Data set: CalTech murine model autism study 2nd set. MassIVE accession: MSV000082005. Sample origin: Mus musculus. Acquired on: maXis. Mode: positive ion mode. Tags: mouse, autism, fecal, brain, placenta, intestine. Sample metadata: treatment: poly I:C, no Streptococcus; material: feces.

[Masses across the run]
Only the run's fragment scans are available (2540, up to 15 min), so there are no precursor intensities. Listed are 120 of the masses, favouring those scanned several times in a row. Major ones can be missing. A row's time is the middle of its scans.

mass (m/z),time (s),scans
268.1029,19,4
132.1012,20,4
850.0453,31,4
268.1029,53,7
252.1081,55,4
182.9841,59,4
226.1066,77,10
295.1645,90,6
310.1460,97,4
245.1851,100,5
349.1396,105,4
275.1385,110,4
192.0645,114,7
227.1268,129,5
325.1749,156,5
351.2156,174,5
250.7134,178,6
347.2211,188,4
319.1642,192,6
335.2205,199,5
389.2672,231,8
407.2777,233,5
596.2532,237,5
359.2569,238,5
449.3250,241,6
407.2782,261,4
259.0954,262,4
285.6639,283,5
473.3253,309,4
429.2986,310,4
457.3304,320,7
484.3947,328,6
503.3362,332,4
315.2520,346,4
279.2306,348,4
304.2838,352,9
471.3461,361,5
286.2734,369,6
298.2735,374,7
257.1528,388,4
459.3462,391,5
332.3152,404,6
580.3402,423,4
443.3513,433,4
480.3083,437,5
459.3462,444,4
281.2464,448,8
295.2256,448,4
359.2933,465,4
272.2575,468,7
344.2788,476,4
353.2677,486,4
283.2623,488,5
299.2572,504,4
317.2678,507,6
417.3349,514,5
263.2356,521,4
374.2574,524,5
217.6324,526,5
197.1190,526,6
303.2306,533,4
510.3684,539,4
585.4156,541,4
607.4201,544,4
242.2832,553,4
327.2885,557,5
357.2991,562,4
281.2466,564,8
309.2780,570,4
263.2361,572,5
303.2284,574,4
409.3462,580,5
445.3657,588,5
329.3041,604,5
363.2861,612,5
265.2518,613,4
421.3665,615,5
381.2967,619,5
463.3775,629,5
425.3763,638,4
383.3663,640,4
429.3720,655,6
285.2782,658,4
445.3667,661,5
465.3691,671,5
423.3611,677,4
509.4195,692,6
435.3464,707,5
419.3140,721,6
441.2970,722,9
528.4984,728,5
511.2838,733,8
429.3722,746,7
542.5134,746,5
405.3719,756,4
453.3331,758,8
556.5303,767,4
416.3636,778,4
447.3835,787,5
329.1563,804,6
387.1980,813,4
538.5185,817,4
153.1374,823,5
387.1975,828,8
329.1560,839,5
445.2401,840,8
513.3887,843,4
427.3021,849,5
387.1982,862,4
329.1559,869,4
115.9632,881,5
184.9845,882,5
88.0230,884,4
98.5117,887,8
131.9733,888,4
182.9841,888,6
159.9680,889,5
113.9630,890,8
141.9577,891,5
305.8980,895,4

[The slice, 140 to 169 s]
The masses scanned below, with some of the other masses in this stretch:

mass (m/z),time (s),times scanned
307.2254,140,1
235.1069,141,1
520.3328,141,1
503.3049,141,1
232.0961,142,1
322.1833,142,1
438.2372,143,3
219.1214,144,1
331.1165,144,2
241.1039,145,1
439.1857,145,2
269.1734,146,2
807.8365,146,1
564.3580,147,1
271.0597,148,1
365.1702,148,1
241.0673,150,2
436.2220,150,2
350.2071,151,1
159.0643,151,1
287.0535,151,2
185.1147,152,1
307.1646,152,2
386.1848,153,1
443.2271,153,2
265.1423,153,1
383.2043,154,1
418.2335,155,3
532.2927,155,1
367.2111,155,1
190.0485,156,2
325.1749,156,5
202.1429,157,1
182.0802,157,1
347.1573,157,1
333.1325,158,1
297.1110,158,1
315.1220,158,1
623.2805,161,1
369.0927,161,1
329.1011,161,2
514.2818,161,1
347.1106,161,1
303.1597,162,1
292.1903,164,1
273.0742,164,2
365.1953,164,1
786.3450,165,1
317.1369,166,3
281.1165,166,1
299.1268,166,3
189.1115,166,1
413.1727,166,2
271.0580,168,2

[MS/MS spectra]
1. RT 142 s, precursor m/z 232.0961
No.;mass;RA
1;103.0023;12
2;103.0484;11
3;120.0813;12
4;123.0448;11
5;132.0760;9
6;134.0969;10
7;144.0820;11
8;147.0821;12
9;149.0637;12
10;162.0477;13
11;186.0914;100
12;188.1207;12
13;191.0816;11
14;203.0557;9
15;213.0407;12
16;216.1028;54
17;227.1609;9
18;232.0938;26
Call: The ion is C13H14NO3+.

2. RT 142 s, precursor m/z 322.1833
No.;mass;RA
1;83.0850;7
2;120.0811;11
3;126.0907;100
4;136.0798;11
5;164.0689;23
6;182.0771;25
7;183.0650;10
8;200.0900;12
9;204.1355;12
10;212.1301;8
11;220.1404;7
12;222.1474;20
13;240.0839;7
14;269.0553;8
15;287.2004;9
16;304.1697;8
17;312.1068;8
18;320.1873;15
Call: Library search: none. Formula: undetermined. By mass alone: 126.0907 C7H12NO+, 83.0850 C6H11+.

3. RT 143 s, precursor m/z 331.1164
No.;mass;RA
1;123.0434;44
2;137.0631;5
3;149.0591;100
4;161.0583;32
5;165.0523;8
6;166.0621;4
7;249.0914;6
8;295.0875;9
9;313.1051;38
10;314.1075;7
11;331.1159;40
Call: Best ion formula, uncertain: C18H19O6+. A better scan would help confirm this.
Fragment ions:
  m/z 331.1159 C18H19O6+ (precursor)
  m/z 313.1051 C18H17O5+
  m/z 161.0583 C10H9O2+
  m/z 149.0591 C9H9O2+
  m/z 123.0434 C7H7O2+

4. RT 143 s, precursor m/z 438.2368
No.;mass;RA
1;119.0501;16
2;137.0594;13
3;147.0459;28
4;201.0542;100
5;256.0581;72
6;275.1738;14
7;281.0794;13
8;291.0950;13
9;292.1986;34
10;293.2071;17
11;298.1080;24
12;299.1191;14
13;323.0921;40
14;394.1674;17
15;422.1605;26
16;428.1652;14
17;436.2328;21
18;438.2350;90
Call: Best ion formula, uncertain: C25H32N3O4+. A better scan would help confirm this.

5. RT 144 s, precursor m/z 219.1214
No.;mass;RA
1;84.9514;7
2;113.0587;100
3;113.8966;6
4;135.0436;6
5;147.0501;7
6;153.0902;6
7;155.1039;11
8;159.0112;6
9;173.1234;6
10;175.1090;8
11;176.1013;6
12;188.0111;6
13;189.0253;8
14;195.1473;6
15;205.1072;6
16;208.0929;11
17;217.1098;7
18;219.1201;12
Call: C10H19O5+; most likely C10H18O5 as [M+H]+. No structure assigned. A better scan would help confirm this.
Fragment ions:
  m/z 219.1201 C10H19O5+ (precursor)
  m/z 153.0902 C9H13O2+
  m/z 135.0436 C8H7O2+
  m/z 113.0587 C6H9O2+

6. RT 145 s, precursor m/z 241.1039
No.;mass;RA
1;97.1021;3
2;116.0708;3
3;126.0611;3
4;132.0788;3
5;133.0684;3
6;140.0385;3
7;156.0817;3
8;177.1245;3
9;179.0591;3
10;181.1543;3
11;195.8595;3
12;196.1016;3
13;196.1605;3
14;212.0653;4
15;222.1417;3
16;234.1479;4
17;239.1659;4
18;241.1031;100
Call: Elutes with scan 5, and the two masses fit one molecule, C10H18O5, as [M+H]+ there and [M+Na]+ here. So this ion is probably C10H18NaO5+.

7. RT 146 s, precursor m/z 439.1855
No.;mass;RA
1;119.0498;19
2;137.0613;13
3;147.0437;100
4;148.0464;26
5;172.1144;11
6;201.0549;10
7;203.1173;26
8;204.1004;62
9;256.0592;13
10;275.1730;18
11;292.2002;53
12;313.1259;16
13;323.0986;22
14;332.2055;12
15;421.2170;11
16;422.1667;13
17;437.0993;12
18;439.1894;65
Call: Best ion formula, uncertain: C24H27N2O6+.

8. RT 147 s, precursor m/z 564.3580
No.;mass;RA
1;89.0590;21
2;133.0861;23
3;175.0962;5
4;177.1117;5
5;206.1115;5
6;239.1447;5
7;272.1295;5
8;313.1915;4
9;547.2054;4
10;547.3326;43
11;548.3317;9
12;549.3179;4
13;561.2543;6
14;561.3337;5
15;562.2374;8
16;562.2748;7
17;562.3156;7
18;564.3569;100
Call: Best ion formula, uncertain: C24H54NO13+.

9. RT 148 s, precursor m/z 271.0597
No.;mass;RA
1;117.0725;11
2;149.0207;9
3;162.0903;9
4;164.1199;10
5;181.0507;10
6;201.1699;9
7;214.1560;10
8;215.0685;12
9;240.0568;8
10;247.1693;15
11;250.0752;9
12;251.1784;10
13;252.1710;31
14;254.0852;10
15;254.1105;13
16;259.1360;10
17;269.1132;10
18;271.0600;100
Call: Best ion formula, uncertain: C15H11O5+.

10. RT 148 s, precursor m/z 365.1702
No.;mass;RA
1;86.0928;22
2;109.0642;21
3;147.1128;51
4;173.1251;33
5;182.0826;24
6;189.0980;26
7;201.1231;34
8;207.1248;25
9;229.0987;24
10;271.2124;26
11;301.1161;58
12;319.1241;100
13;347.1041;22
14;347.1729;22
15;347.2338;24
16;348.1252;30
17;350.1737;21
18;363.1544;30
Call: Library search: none. Formula: undetermined. By mass alone: 109.0642 C7H9O+.

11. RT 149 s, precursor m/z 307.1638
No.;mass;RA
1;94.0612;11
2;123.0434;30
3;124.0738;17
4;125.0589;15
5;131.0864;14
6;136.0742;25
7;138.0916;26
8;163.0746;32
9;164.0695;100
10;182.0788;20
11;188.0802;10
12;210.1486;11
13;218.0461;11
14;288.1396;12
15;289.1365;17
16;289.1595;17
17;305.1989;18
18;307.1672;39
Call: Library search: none. Candidate ion formulas, none certain: C16H23N2O4+ 0.08. By mass alone: 125.0589 C7H9O2+, 123.0434 C7H7O2+.

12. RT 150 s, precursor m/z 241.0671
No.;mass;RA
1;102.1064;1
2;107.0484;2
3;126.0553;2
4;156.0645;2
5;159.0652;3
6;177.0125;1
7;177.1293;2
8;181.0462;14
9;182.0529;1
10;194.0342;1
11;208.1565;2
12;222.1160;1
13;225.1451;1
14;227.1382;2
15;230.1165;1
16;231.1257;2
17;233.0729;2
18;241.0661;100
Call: [M+Na]+ of C9H14O6; best candidate, uncertain: triacetin, CC(=O)OCC(COC(C)=O)OC(C)=O.
Fragment ions:
  m/z 241.0661 C9H14NaO6+ (precursor)
  m/z 181.0462 C7H10NaO4+
  m/z 159.0652 C7H11O4+
  m/z 107.0484 C7H7O+
Chance of each structure for C9H14O6 [M+Na]+:
  58% triacetin, CC(=O)OCC(COC(C)=O)OC(C)=O
  42% not listed

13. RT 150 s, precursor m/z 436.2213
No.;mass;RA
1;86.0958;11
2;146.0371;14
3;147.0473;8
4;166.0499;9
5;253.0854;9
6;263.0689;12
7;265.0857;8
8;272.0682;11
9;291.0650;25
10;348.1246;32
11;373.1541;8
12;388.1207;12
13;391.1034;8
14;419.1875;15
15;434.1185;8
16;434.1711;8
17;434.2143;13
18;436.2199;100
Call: Best ion formula, uncertain: C25H30N3O4+. A better scan would help confirm this.

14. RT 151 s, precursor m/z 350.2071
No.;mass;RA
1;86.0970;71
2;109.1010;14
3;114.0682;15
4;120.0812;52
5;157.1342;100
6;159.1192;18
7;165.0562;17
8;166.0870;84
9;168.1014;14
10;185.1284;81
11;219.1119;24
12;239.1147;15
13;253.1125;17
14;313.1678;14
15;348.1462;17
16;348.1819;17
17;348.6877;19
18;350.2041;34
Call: Best ion formula, uncertain: C18H28N3O4+.

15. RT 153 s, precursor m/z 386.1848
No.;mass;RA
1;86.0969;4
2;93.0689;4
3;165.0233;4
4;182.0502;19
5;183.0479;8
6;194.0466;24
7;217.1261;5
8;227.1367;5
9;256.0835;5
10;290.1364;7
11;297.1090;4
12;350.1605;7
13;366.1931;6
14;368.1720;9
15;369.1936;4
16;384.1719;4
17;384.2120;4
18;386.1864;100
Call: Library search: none. Formula: undetermined. By mass alone: 93.0689 C7H9+.

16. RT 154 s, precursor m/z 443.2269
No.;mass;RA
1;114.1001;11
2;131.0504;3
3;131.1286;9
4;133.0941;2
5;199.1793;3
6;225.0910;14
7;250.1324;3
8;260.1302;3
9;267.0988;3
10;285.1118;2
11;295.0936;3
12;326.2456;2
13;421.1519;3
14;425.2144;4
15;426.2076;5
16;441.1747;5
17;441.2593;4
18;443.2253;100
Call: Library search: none. Formula: undetermined. Losses from the precursor: H2O to 425.2144. By mass alone: 131.1286 C5H15N4+.

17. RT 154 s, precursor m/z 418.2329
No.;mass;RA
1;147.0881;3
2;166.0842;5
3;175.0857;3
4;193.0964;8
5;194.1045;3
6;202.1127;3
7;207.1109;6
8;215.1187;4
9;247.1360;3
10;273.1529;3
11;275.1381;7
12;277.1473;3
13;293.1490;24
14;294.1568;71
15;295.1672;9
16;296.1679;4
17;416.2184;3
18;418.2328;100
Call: Best ion formula, uncertain: C23H28N7O+. A better scan would help confirm this.
Fragment ions:
  m/z 418.2328 C23H28N7O+ (precursor)
  m/z 295.1672 C18H21N3O+•
  m/z 294.1568 C16H18N6+•
  m/z 293.1490 C16H17N6+
  m/z 175.0857 C10H11N2O+

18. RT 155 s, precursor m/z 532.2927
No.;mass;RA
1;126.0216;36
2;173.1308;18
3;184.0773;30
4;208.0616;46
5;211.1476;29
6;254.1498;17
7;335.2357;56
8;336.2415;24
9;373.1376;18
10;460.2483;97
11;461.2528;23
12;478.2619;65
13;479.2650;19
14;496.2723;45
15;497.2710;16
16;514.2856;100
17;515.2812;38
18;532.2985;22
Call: Best ion formula, uncertain: C26H46NO8S+.

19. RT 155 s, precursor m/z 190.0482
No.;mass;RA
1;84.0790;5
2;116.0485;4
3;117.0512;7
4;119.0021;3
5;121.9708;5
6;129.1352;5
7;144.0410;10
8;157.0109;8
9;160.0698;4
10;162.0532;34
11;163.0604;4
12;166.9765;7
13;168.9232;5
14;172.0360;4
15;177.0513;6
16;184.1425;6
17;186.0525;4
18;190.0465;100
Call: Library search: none. Formula: undetermined. Losses from the precursor: CO to 162.0532, C2H2O3 to 116.0485. By mass alone: 116.0485 C8H6N+.

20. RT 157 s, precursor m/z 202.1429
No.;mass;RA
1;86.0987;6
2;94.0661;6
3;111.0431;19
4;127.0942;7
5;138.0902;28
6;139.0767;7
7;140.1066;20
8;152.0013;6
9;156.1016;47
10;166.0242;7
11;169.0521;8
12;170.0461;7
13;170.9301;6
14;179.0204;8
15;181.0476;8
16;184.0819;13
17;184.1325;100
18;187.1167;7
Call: Best ion formula, uncertain: C10H20NO3+. This spectrum alone may not be enough to confirm it.
Fragment ions:
  m/z 184.1325 C10H18NO2+
  m/z 156.1016 C8H14NO2+
  m/z 140.1066 C8H14NO+
  m/z 138.0902 C8H12NO+
  m/z 111.0431 C6H7O2+
Chance of each structure for C10H19NO3 [M+H]+:
  6% 3-(3-ethoxy-2-hydroxypropyl)piperidin-2-one, CCOCC(O)CC1CCCNC1=O
  5% 4-(2-ethoxyethyl)piperidine-4-carboxylic acid, CCOCCC1(C(=O)O)CCNCC1
  89% not listed

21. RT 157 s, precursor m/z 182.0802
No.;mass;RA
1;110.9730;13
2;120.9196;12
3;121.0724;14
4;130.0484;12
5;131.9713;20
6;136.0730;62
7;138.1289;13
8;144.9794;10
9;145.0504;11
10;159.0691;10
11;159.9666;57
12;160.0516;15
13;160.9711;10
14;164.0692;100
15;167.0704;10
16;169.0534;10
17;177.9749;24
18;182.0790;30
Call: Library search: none. Formula: undetermined. Losses from the precursor: H2O to 164.0692.

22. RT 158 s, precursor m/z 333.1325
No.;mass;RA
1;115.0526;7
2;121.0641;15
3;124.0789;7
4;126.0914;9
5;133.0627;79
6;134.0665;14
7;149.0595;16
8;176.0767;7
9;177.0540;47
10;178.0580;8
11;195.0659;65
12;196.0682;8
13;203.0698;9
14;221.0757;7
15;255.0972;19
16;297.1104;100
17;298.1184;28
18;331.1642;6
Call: Best ion formula, uncertain: C18H21O6+. This ion alone may not settle the call.
Fragment ions:
  m/z 298.1184 C18H18O4+•
  m/z 297.1104 C18H17O4+
  m/z 203.0698 C12H11O3+
  m/z 177.0540 C10H9O3+
  m/z 149.0595 C9H9O2+
  m/z 121.0641 C8H9O+

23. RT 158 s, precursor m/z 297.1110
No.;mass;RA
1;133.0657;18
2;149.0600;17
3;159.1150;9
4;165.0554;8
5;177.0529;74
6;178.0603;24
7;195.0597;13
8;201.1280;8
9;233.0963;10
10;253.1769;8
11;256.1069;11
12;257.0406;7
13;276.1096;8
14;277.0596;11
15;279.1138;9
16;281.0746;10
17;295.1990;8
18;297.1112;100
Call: Best ion formula, uncertain: C18H17O4+.

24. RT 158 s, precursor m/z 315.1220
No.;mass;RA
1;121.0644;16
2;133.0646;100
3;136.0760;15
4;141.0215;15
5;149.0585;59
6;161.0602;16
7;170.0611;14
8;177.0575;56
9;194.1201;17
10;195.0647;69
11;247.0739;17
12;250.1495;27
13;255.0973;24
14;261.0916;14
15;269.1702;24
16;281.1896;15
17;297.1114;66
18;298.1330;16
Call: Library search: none. Formula: undetermined. Losses from the precursor: H2O to 297.1114. By mass alone: 121.0644 C8H9O+.

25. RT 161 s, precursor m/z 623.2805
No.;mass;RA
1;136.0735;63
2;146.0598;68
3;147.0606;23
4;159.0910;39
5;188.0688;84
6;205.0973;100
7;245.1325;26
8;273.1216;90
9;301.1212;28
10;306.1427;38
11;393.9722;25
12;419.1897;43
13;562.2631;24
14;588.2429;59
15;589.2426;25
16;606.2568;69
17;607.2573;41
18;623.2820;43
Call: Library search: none. Formula: undetermined. Losses from the precursor: H2O + NH3 to 588.2429. By mass alone: 159.0910 C10H11N2+.

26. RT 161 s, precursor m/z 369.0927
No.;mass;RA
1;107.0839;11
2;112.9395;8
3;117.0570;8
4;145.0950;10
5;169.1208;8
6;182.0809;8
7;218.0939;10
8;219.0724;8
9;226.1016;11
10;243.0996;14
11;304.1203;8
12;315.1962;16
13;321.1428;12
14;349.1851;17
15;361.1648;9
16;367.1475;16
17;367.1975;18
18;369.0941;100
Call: Best ion formula, uncertain: C18H18NaO7+. This ion alone may not settle the call.

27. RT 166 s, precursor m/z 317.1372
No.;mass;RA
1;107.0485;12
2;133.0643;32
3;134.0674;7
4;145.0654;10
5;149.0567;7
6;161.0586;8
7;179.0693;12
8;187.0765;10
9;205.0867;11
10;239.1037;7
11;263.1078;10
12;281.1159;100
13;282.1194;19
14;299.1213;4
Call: The ion is C18H21O5+. This ion alone may not settle the call.
Fragment ions:
  m/z 281.1159 C18H17O3+
  m/z 179.0693 C10H11O3+
  m/z 161.0586 C10H9O2+
  m/z 133.0643 C9H9O+
  m/z 107.0485 C7H7O+

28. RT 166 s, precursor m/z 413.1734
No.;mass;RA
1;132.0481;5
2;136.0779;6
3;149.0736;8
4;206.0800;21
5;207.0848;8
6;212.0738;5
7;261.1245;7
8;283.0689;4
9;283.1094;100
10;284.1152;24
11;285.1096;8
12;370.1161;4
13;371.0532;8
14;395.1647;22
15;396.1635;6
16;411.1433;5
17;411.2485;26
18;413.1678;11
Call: C19H29N2O6S+; most likely C19H28N2O6S as [M+H]+. No structure assigned.
Fragment ions:
  m/z 413.1678 C19H29N2O6S+ (precursor)
  m/z 283.1094 C13H19N2O3S+
  m/z 261.1245 C11H21N2O3S+
  m/z 212.0738 C10H14NO2S+
  m/z 206.0800 C11H12NO3+
  m/z 149.0736 C5H13N2OS+
  m/z 136.0779 C5H14NOS+
  m/z 132.0481 C5H10NOS+
Chance of each structure for C19H28N2O6S [M+H]+:
  19% CC(C)(CO)C(O)C(=O)NCCC(=O)NCCSC(=O)Cc1ccc(O)cc1 (in silico)
  81% not listed

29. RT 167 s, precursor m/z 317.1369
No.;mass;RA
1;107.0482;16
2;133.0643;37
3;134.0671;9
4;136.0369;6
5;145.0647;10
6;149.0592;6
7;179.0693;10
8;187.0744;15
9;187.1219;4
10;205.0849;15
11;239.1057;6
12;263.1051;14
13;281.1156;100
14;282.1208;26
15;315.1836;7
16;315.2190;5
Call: C18H21O5+; most likely C18H20O5 as [M+H]+. No structure assigned.
Fragment ions:
  m/z 281.1156 C18H17O3+
  m/z 263.1051 C18H15O2+
  m/z 239.1057 C16H15O2+
  m/z 205.0849 C12H13O3+
  m/z 187.0744 C12H11O2+
  m/z 179.0693 C10H11O3+
  m/z 149.0592 C9H9O2+
  m/z 145.0647 C10H9O+
  m/z 133.0643 C9H9O+
  m/z 107.0482 C7H7O+

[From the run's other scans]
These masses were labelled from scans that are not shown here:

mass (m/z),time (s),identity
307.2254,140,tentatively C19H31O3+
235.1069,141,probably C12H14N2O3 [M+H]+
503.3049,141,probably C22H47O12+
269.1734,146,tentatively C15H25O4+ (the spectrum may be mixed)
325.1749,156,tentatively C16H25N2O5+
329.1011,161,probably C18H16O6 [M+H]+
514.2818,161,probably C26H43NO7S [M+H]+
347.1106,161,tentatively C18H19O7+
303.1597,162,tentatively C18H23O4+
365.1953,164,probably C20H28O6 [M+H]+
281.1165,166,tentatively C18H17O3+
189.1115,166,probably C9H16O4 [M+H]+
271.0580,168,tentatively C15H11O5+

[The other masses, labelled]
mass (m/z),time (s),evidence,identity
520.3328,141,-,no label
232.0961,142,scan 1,probably C13H14NO3+
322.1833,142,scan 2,no label
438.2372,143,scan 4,tentatively C25H32N3O4+
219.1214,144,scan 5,probably C10H18O5 [M+H]+
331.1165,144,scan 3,tentatively C18H19O6+
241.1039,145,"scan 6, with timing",probably [M+Na]+ of the molecule that gives 219.1214 (C10H18O5)
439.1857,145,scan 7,tentatively C24H27N2O6+
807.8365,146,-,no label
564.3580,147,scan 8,tentatively C24H54NO13+
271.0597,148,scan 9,tentatively C15H11O5+
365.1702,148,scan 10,no label
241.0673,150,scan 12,"tentatively triacetin, C9H14O6 [M+Na]+"
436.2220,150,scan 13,tentatively C25H30N3O4+
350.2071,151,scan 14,tentatively C18H28N3O4+
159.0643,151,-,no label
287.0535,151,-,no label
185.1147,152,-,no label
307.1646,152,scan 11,no label
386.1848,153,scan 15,no label
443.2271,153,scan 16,no label
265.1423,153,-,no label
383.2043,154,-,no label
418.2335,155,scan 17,tentatively C23H28N7O+
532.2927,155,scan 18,tentatively C26H46NO8S+
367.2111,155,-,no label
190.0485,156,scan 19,no label
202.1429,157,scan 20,tentatively C10H20NO3+
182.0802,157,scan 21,no label
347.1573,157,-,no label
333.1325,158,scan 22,tentatively C18H21O6+
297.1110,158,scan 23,tentatively C18H17O4+
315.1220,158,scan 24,no label
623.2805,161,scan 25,no label
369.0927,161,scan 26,tentatively C18H18NaO7+
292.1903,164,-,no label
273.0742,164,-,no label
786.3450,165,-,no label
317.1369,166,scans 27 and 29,probably C18H20O5 [M+H]+
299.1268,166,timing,probably [M+H-H2O]+ of the molecule that gives 317.1369 (C18H20O5)
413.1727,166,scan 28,probably C19H28N2O6S [M+H]+

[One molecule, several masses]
- At 144 s, 2 masses probably come from one molecule, C10H18O5: 219.1214 [M+H]+ and 241.1039 [M+Na]+.
- At 166 s, 2 masses probably come from one molecule, C18H20O5: 317.1369 [M+H]+ and 299.1268 [M+H-H2O]+.